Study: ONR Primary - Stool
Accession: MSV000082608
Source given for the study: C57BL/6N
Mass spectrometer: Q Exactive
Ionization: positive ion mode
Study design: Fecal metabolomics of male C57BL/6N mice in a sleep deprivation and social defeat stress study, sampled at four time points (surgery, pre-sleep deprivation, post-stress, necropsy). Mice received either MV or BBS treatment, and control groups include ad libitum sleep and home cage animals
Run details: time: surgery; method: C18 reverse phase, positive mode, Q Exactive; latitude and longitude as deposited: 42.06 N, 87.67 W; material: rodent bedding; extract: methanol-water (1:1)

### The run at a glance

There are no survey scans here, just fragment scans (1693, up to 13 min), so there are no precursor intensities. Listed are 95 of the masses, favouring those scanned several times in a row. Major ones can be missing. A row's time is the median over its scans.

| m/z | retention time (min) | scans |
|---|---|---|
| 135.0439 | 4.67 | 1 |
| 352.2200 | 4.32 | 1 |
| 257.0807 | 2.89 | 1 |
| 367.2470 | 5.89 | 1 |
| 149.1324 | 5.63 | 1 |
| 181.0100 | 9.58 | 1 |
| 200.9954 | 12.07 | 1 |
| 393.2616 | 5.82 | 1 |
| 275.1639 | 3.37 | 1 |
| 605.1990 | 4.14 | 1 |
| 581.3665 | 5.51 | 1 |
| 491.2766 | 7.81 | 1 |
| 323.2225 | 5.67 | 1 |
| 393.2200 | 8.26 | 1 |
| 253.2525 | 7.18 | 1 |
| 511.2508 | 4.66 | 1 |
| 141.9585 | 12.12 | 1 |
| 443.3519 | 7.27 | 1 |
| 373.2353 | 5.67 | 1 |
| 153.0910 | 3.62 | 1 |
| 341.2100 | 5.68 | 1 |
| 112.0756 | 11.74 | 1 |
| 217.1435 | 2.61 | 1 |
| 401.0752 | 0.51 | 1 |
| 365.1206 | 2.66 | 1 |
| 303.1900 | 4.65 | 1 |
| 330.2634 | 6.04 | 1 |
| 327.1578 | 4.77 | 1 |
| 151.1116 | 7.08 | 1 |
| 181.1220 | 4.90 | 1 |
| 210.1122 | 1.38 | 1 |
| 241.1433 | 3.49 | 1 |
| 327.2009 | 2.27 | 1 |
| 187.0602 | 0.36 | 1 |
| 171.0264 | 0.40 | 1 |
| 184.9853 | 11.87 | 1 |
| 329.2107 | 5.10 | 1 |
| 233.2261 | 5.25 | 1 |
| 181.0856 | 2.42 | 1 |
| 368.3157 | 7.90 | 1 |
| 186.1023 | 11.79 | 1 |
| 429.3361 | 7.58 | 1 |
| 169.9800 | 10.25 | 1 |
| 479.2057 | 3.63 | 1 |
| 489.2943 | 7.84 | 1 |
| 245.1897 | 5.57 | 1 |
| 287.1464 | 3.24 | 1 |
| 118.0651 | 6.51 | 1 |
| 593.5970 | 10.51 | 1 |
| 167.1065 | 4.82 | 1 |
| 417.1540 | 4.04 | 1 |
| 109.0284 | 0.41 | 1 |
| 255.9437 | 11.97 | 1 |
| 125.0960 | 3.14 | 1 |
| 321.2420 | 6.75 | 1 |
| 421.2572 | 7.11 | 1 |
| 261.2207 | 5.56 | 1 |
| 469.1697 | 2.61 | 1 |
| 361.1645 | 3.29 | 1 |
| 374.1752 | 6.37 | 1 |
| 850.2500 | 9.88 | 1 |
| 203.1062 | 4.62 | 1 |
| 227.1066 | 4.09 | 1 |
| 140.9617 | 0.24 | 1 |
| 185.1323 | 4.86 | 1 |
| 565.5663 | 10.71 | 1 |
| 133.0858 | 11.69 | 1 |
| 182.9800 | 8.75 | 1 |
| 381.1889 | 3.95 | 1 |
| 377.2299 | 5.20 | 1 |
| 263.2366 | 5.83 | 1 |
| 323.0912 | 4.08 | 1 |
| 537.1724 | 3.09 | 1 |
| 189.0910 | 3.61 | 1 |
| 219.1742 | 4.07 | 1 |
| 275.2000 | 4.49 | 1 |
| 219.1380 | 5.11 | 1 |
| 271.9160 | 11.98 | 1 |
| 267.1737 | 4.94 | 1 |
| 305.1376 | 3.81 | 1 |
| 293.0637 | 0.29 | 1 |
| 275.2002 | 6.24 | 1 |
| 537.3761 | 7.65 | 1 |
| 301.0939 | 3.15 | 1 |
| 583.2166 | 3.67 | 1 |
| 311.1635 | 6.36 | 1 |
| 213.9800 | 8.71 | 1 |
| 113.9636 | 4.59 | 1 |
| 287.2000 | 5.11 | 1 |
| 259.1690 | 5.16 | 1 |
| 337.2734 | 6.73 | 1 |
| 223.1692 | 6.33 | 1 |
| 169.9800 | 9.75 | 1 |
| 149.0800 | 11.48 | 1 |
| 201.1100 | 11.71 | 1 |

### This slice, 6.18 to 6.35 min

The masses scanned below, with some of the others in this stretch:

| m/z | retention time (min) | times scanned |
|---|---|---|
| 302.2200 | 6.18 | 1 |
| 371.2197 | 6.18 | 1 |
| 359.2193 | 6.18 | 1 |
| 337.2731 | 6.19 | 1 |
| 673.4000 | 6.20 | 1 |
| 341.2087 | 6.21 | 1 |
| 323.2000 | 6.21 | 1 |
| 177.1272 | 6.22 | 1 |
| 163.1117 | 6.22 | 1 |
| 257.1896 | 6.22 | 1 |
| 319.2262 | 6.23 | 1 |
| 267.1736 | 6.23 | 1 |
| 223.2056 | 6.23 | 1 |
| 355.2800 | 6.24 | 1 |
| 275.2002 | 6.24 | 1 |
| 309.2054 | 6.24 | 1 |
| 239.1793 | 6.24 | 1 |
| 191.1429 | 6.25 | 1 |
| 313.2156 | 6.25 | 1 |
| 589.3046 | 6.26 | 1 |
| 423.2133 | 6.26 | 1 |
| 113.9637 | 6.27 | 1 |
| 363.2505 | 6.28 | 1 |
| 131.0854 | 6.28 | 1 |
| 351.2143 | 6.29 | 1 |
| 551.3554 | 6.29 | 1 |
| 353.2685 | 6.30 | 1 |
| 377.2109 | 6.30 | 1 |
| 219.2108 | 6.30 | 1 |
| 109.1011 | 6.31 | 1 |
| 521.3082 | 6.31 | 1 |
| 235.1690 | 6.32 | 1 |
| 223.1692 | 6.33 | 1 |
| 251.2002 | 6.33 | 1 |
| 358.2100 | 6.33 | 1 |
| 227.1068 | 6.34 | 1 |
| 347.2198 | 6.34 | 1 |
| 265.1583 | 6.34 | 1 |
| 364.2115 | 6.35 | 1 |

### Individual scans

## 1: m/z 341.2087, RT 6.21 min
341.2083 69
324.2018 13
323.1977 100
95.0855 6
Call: Likely formula C20H30O3 ([M+Na]+, ion C20H30NaO3+).
Structure candidates for C20H30O3 [M+Na]+, most likely first:
  12-Hydroxyabietic acid, CC(C)C1=CC2=CCC3C(C)(C(=O)O)CCCC3(C)C2CC1O: 6%
  (Ent-7alpha)-7-Hydroxy-8(14),15-pimaradien-19-oic acid, C=CC1(C)C=C2C(O)CC3C(C)(C(=O)O)CCCC3(C)C2CC1: 6%
  other: 88%
Peak formulas, by exact mass:
  95.0855 = C7H11+
  323.1977 = C20H28NaO2+ loss of H2O
  341.2083 = precursor

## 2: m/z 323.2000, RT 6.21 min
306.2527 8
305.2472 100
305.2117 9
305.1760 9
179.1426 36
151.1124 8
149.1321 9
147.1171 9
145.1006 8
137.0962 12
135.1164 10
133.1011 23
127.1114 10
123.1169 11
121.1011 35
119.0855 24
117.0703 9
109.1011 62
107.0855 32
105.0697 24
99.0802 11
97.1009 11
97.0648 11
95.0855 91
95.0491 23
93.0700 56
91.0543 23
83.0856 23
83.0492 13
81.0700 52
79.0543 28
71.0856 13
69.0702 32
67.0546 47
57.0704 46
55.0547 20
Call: Ion formula probably C22H27O2+.
Peak formulas, by exact mass:
  55.0547 = C4H7+
  57.0704 = C4H9+
  67.0546 = C5H7+
  69.0702 = C5H9+
  71.0856 = C5H11+
  79.0543 = C6H7+
  81.0700 = C6H9+
  83.0492 = C5H7O+
  83.0856 = C6H11+
  91.0543 = C7H7+
  93.0700 = C7H9+
  95.0491 = C6H7O+
  95.0855 = C7H11+
  97.0648 = C6H9O+
  97.1009 = C7H13+
  99.0802 = C6H11O+
  105.0697 = C8H9+
  107.0855 = C8H11+
  109.1011 = C8H13+
  117.0703 = C9H9+
  119.0855 = C9H11+
  121.1011 = C9H13+
  123.1169 = C9H15+
  127.1114 = C8H15O+
  133.1011 = C10H13+
  135.1164 = C10H15+
  137.0962 = C9H13O+
  145.1006 = C11H13+
  147.1171 = C11H15+
  149.1321 = C11H17+
  151.1124 = C10H15O+
  179.1426 = C12H19O+

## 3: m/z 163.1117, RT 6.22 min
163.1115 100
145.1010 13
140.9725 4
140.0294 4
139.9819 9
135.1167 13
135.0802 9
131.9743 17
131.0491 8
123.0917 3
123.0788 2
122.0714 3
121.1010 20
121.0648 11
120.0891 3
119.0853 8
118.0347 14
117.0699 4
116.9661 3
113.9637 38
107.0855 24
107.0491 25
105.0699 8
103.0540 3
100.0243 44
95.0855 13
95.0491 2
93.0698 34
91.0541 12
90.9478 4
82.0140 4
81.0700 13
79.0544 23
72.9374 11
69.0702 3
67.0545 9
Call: The ion is C11H15O+.
Peak formulas, by exact mass:
  67.0545 = C5H7+ loss of C6H8O
  69.0702 = C5H9+ loss of C6H6O
  79.0544 = C6H7+ loss of C5H8O
  81.0700 = C6H9+ loss of C5H6O
  91.0541 = C7H7+ loss of C4H8O
  93.0698 = C7H9+ loss of C4H6O
  95.0491 = C6H7O+ loss of C5H8
  95.0855 = C7H11+ loss of C4H4O
  103.0540 = C8H7+ loss of C3H8O
  105.0699 = C8H9+ loss of C3H6O
  107.0491 = C7H7O+ loss of C4H8
  107.0855 = C8H11+ loss of C3H4O
  117.0699 = C9H9+ loss of C2H6O
  119.0853 = C9H11+ loss of C2H4O
  121.0648 = C8H9O+ loss of C3H6
  121.1010 = C9H13+ loss of C2H2O
  135.0802 = C9H11O+ loss of C2H4
  135.1167 = C10H15+ loss of CO
  145.1010 = C11H13+ loss of H2O
  163.1115 = precursor

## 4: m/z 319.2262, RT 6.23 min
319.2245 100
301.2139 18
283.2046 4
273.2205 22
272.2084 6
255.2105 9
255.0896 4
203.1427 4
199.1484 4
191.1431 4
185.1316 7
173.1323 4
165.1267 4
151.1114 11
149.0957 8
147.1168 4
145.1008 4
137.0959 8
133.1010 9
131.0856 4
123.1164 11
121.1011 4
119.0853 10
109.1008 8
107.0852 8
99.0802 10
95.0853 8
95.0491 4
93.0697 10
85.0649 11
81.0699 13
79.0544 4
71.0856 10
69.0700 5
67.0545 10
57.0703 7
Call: Elutes with scan 1, and together they fit one molecule, C20H30O3, as [M+Na]+ there and [M+H]+ here. Without that clue: Mass differences fit 2 H2O to 283.2046, CH2O2 to 273.2205, CH2O2 + H2O to 255.2105. By mass alone: 173.1323 C13H17+, 151.1114 C10H15O+, 149.0957 C10H13O+, 147.1168 C11H15+, 145.1008 C11H13+, 137.0959 C9H13O+, 133.1010 C10H13+, 131.0856 C10H11+, 123.1164 C9H15+, 121.1011 C9H13+, 119.0853 C9H11+, 109.1008 C8H13+, 107.0852 C8H11+, 99.0802 C6H11O+, 95.0853 C7H11+, 95.0491 C6H7O+, 93.0697 C7H9+, 85.0649 C5H9O+, 81.0699 C6H9+, 79.0544 C6H7+, 71.0856 C5H11+, 69.0700 C5H9+, 67.0545 C5H7+, 57.0703 C4H9+.

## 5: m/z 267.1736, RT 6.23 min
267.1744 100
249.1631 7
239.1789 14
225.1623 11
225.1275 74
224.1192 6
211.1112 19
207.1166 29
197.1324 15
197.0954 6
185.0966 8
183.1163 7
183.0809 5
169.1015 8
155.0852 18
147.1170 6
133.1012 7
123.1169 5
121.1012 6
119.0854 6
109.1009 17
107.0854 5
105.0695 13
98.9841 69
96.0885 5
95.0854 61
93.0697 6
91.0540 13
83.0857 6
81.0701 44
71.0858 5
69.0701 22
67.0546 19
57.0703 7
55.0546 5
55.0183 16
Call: Ion formula probably C19H23O+.
Peak formulas, by exact mass:
  55.0183 = C3H3O+
  55.0546 = C4H7+
  57.0703 = C4H9+
  67.0546 = C5H7+
  69.0701 = C5H9+
  71.0858 = C5H11+
  81.0701 = C6H9+
  83.0857 = C6H11+
  91.0540 = C7H7+
  93.0697 = C7H9+
  95.0854 = C7H11+
  105.0695 = C8H9+
  107.0854 = C8H11+
  109.1009 = C8H13+
  119.0854 = C9H11+
  121.1012 = C9H13+
  123.1169 = C9H15+
  133.1012 = C10H13+
  147.1170 = C11H15+
  155.0852 = C12H11+
  169.1015 = C13H13+ loss of C6H10O
  183.0809 = C13H11O+ loss of C6H12
  183.1163 = C14H15+ loss of C5H8O
  185.0966 = C13H13O+ loss of C6H10
  197.0954 = C14H13O+ loss of C5H10
  197.1324 = C15H17+ loss of C4H6O
  207.1166 = C16H15+ loss of C3H8O
  211.1112 = C15H15O+ loss of C4H8
  225.1275 = C16H17O+ loss of C3H6
  239.1789 = C18H23+ loss of CO
  249.1631 = C19H21+ loss of H2O
  267.1744 = precursor

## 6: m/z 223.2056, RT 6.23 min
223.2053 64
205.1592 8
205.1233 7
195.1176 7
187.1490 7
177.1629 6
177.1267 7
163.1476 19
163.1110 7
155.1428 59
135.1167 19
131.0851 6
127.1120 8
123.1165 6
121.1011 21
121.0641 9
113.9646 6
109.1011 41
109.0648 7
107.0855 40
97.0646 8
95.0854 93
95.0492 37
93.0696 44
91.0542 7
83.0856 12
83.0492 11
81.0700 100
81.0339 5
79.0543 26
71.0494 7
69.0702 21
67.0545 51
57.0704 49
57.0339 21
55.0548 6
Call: Likely formula C15H26O ([M+H]+, ion C15H27O+).
Structure candidates for C15H26O [M+H]+, most likely first:
  nerolidol, C=CC(C)(O)CCC=C(C)CCC=C(C)C: 11%
  Bisabolol, CC(C)=CCCC(C)(O)C1CC=C(C)CC1: 9%
  other: 80%
Peak formulas, by exact mass:
  55.0548 = C4H7+
  57.0339 = C3H5O+
  57.0704 = C4H9+
  67.0545 = C5H7+
  69.0702 = C5H9+
  71.0494 = C4H7O+
  79.0543 = C6H7+
  81.0339 = C5H5O+
  81.0700 = C6H9+
  83.0492 = C5H7O+
  83.0856 = C6H11+
  91.0542 = C7H7+
  93.0696 = C7H9+
  95.0492 = C6H7O+
  95.0854 = C7H11+
  97.0646 = C6H9O+
  107.0855 = C8H11+
  109.0648 = C7H9O+
  109.1011 = C8H13+
  121.1011 = C9H13+
  123.1165 = C9H15+
  127.1120 = C8H15O+ loss of C7H12
  135.1167 = C10H15+ loss of C5H12O
  155.1428 = C10H19O+ loss of C5H8
  163.1476 = C12H19+ loss of C3H8O
  177.1629 = C13H21+ loss of C2H6O
  223.2053 = precursor

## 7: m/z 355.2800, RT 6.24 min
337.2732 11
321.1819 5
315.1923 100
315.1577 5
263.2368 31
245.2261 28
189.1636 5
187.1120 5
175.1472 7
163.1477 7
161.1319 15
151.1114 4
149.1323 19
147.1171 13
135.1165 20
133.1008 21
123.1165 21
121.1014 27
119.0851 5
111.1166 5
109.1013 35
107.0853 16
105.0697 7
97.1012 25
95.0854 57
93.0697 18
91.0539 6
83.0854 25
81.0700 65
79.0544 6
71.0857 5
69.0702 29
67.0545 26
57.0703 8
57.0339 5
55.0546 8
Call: By mass alone: 149.1323 C11H17+, 147.1171 C11H15+, 135.1165 C10H15+, 133.1008 C10H13+, 123.1165 C9H15+, 121.1014 C9H13+, 119.0851 C9H11+, 109.1013 C8H13+, 107.0853 C8H11+, 105.0697 C8H9+, 97.1012 C7H13+, 95.0854 C7H11+, 93.0697 C7H9+, 91.0539 C7H7+, 83.0854 C6H11+, 81.0700 C6H9+, 79.0544 C6H7+, 71.0857 C5H11+, 69.0702 C5H9+, 67.0545 C5H7+, 57.0703 C4H9+, 57.0339 C3H5O+, 55.0546 C4H7+.

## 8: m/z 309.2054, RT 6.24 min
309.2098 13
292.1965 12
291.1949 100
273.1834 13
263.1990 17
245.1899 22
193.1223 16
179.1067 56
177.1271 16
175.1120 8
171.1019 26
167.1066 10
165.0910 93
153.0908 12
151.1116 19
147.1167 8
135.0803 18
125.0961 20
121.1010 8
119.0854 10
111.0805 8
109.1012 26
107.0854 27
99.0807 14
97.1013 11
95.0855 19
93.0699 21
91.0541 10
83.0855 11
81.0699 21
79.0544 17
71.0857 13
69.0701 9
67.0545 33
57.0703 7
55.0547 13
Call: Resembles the [M+H-2H2O]+ spectrum of FA 18:2;O3 (m/z 293.2111); the precursor differs by +O. Ion formula C18H29O4+. Reads as an extra oxygen (hydroxylated or oxidized form). The formula is firmer than the structure.
Peak formulas, by exact mass:
  55.0547 = C4H7+
  67.0545 = C5H7+
  69.0701 = C5H9+
  79.0544 = C6H7+
  81.0699 = C6H9+
  83.0855 = C6H11+
  91.0541 = C7H7+
  93.0699 = C7H9+
  95.0855 = C7H11+
  97.1013 = C7H13+
  99.0807 = C6H11O+
  107.0854 = C8H11+
  109.1012 = C8H13+
  111.0805 = C7H11O+
  119.0854 = C9H11+
  121.1010 = C9H13+
  125.0961 = C8H13O+
  135.0803 = C9H11O+
  147.1167 = C11H15+
  151.1116 = C10H15O+
  153.0908 = C9H13O2+
  165.0910 = C10H13O2+
  167.1066 = C10H15O2+
  175.1120 = C12H15O+
  177.1271 = C12H17O+
  179.1067 = C11H15O2+
  245.1899 = C17H25O+ loss of CH2O2 + H2O
  291.1949 = C18H27O3+ loss of H2O

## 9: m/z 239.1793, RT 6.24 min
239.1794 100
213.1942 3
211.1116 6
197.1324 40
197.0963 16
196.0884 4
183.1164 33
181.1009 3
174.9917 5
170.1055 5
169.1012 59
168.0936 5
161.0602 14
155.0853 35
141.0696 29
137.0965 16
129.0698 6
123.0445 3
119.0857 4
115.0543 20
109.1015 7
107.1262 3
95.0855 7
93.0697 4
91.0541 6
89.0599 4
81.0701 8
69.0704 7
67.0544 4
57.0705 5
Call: The ion is C18H23+. This ion alone may not settle the call.
Peak formulas, by exact mass:
  57.0705 = C4H9+
  67.0544 = C5H7+
  69.0704 = C5H9+
  81.0701 = C6H9+
  91.0541 = C7H7+
  93.0697 = C7H9+
  95.0855 = C7H11+
  109.1015 = C8H13+
  115.0543 = C9H7+
  119.0857 = C9H11+
  129.0698 = C10H9+
  141.0696 = C11H9+ loss of C7H14
  155.0853 = C12H11+ loss of C6H12
  169.1012 = C13H13+ loss of C5H10
  181.1009 = C14H13+ loss of C4H10
  183.1164 = C14H15+ loss of C4H8
  197.1324 = C15H17+ loss of C3H6
  239.1794 = precursor

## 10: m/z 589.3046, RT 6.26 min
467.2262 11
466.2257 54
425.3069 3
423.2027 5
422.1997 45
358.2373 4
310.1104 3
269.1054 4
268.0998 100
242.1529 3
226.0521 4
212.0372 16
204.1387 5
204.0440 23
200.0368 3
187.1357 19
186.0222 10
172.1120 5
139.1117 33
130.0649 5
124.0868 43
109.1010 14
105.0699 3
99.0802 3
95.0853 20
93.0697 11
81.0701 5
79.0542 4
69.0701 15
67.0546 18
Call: By mass alone: 139.1117 C9H15O+, 124.0868 C6H10N3+, 109.1010 C8H13+, 95.0853 C7H11+, 93.0697 C7H9+, 69.0701 C5H9+, 67.0546 C5H7+. Tentative formulas, best first: C30H45N4O6S+, score 0.21.

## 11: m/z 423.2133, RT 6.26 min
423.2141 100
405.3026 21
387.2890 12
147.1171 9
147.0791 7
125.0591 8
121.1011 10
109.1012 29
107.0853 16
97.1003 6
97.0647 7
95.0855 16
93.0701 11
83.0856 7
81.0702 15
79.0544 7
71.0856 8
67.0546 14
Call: By mass alone: 147.1171 C11H15+, 121.1011 C9H13+, 109.1012 C8H13+, 107.0853 C8H11+, 97.0647 C6H9O+, 95.0855 C7H11+, 93.0701 C7H9+, 83.0856 C6H11+, 81.0702 C6H9+, 79.0544 C6H7+, 71.0856 C5H11+, 67.0546 C5H7+.

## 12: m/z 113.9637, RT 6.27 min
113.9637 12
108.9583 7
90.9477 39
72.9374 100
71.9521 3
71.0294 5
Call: Probably not a sample metabolite as such: iron adduct ion, FeC2H4NO+.

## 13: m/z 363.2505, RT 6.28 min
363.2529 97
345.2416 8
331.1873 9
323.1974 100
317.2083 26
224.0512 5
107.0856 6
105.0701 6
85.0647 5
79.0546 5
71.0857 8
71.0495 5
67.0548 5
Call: Mass differences fit C2H6O to 317.2083. By mass alone: 107.0856 C8H11+, 105.0701 C8H9+, 71.0857 C5H11+.

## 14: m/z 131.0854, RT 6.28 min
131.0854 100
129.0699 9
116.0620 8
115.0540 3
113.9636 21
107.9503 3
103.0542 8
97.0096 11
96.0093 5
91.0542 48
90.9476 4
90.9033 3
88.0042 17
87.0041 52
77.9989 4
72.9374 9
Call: Ion formula probably C10H11+.

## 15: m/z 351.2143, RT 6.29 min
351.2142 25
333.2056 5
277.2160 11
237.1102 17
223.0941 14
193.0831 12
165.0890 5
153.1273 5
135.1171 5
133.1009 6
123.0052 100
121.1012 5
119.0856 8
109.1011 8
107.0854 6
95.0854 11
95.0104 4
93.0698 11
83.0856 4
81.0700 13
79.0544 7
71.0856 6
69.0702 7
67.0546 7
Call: Ion formula probably C18H32NaO5+.
Peak formulas, by exact mass:
  67.0546 = C5H7+
  69.0702 = C5H9+
  71.0856 = C5H11+
  79.0544 = C6H7+
  81.0700 = C6H9+
  83.0856 = C6H11+
  93.0698 = C7H9+
  95.0104 = C3H4NaO2+
  95.0854 = C7H11+
  107.0854 = C8H11+
  109.1011 = C8H13+
  119.0856 = C9H11+
  121.1012 = C9H13+
  123.0052 = C4H4NaO3+
  133.1009 = C10H13+
  135.1171 = C10H15+
  153.1273 = C10H17O+
  165.0890 = C8H14NaO2+
  193.0831 = C9H14NaO3+
  223.0941 = C10H16NaO4+
  237.1102 = C11H18NaO4+
  277.2160 = C18H29O2+
  351.2142 = precursor

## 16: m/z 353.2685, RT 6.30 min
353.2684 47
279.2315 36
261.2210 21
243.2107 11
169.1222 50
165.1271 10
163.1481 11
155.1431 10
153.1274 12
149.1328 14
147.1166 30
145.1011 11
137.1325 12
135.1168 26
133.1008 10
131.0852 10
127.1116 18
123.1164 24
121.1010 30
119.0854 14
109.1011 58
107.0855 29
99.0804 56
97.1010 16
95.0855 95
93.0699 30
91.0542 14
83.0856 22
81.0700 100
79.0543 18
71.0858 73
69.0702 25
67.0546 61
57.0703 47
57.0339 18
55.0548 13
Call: The ion is C21H37O4+.
Peak formulas, by exact mass:
  55.0548 = C4H7+
  57.0339 = C3H5O+
  57.0703 = C4H9+
  67.0546 = C5H7+
  69.0702 = C5H9+
  71.0858 = C5H11+
  79.0543 = C6H7+
  81.0700 = C6H9+
  83.0856 = C6H11+
  91.0542 = C7H7+
  93.0699 = C7H9+
  95.0855 = C7H11+
  97.1010 = C7H13+
  99.0804 = C6H11O+
  107.0855 = C8H11+
  109.1011 = C8H13+
  119.0854 = C9H11+
  121.1010 = C9H13+
  123.1164 = C9H15+
  127.1116 = C8H15O+
  131.0852 = C10H11+
  133.1008 = C10H13+
  135.1168 = C10H15+
  137.1325 = C10H17+
  145.1011 = C11H13+
  147.1166 = C11H15+
  149.1328 = C11H17+
  153.1274 = C10H17O+
  155.1431 = C10H19O+
  163.1481 = C12H19+
  165.1271 = C11H17O+
  169.1222 = C10H17O2+
  243.2107 = C18H27+
  261.2210 = C18H29O+ loss of C3H8O3
  279.2315 = C18H31O2+ loss of C3H6O2
  353.2684 = precursor

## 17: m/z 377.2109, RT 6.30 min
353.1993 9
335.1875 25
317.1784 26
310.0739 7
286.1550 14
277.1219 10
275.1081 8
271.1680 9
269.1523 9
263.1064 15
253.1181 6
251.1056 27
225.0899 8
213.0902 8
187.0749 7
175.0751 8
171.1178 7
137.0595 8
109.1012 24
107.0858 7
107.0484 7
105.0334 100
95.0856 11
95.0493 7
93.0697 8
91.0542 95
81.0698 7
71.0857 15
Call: Likely formula C25H28O3 ([M+H]+, ion C25H29O3+).
Structure candidates for C25H28O3 [M+H]+, most likely first:
  CC12CCC3c4c(cc(O)cc4C(=O)c4ccccc4)CCC3C1CCC2O: 12%
  CC12CC3c4ccc(OC(=O)c5ccccc5)cc4CCC3CC1CCC2O: 10%
  CC12CCC3c4ccc(OC(=O)c5ccccc5)cc4CCC3C1CC(O)C2: 6%
  estradiol benzoate, CC12CCC3c4ccc(OC(=O)c5ccccc5)cc4CCC3C1CCC2O: 5%
  other: 67%
Peak formulas, by exact mass:
  71.0857 = C5H11+
  81.0698 = C6H9+
  91.0542 = C7H7+
  93.0697 = C7H9+
  95.0493 = C6H7O+
  95.0856 = C7H11+
  105.0334 = C7H5O+
  107.0484 = C7H7O+
  107.0858 = C8H11+
  109.1012 = C8H13+
  137.0595 = C8H9O2+
  171.1178 = C13H15+
  175.0751 = C11H11O2+
  187.0749 = C12H11O2+
  213.0902 = C14H13O2+
  251.1056 = C17H15O2+
  263.1064 = C18H15O2+
  277.1219 = C19H17O2+

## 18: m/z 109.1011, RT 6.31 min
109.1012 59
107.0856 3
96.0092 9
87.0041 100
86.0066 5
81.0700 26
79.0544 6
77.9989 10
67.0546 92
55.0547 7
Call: The ion is C8H13+.
Peak formulas, by exact mass:
  55.0547 = C4H7+ loss of C4H6
  67.0546 = C5H7+ loss of C3H6
  79.0544 = C6H7+ loss of C2H6
  81.0700 = C6H9+ loss of C2H4
  109.1012 = precursor

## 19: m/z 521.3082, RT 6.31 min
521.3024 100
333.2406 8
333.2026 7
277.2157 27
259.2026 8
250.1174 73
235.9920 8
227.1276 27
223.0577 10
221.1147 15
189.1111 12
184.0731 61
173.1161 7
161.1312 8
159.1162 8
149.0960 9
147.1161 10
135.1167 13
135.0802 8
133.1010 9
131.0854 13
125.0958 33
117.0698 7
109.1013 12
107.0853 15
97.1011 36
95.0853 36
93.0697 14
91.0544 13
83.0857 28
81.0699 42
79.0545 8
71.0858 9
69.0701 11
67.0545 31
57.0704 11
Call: By mass alone: 159.1162 C12H15+, 149.0960 C10H13O+, 135.1167 C10H15+, 135.0802 C9H11O+, 133.1010 C10H13+, 131.0854 C10H11+, 125.0958 C8H13O+, 117.0698 C9H9+, 109.1013 C8H13+, 107.0853 C8H11+, 97.1011 C7H13+, 95.0853 C7H11+, 93.0697 C7H9+, 91.0544 C7H7+, 83.0857 C6H11+, 81.0699 C6H9+, 79.0545 C6H7+, 71.0858 C5H11+, 69.0701 C5H9+, 67.0545 C5H7+, 57.0704 C4H9+. Commonly read as 91.0544 (benzyl or tropylium), though other structures fit. Tentative formulas, best first: C27H46NaO8+, score 0.14.

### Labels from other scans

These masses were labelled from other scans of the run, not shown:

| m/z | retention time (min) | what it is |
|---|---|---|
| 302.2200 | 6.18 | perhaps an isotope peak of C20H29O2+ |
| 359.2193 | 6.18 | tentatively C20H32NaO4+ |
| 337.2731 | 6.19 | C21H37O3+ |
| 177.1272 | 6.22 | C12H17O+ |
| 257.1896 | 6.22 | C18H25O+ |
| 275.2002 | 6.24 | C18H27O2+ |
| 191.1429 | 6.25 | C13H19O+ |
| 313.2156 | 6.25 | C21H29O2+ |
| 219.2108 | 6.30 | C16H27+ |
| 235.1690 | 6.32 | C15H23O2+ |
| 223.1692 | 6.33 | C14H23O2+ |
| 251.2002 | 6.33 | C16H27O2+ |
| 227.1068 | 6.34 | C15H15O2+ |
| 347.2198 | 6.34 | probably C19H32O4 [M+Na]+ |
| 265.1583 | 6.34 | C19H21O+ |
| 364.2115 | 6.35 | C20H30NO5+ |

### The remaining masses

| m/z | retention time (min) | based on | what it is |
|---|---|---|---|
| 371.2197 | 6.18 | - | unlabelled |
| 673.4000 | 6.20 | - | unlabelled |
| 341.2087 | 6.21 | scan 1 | probably C20H30O3 [M+Na]+ |
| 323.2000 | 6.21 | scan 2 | tentatively C22H27O2+ |
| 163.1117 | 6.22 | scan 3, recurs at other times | C11H15O+ (perhaps background, or a peak's tail) |
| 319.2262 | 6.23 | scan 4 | unlabelled |
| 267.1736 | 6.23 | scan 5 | tentatively C19H23O+ |
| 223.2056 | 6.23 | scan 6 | probably C15H26O [M+H]+ |
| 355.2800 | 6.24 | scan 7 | unlabelled |
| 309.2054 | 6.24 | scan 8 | C18H29O4+ |
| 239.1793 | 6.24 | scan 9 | probably C18H23+ |
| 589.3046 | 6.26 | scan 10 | unlabelled |
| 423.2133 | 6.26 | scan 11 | unlabelled |
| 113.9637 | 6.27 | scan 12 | probably an iron adduct ion |
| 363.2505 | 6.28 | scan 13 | unlabelled |
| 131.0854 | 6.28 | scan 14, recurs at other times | tentatively C10H11+ (perhaps background, or a peak's tail) |
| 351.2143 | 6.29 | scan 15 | tentatively C18H32NaO5+ |
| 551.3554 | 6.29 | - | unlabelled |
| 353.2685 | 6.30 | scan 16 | C21H37O4+ |
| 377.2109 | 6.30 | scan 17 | probably C25H28O3 [M+H]+ |
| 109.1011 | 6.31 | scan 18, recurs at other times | C8H13+ (perhaps background, or a peak's tail) |
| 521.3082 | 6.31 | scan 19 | unlabelled |
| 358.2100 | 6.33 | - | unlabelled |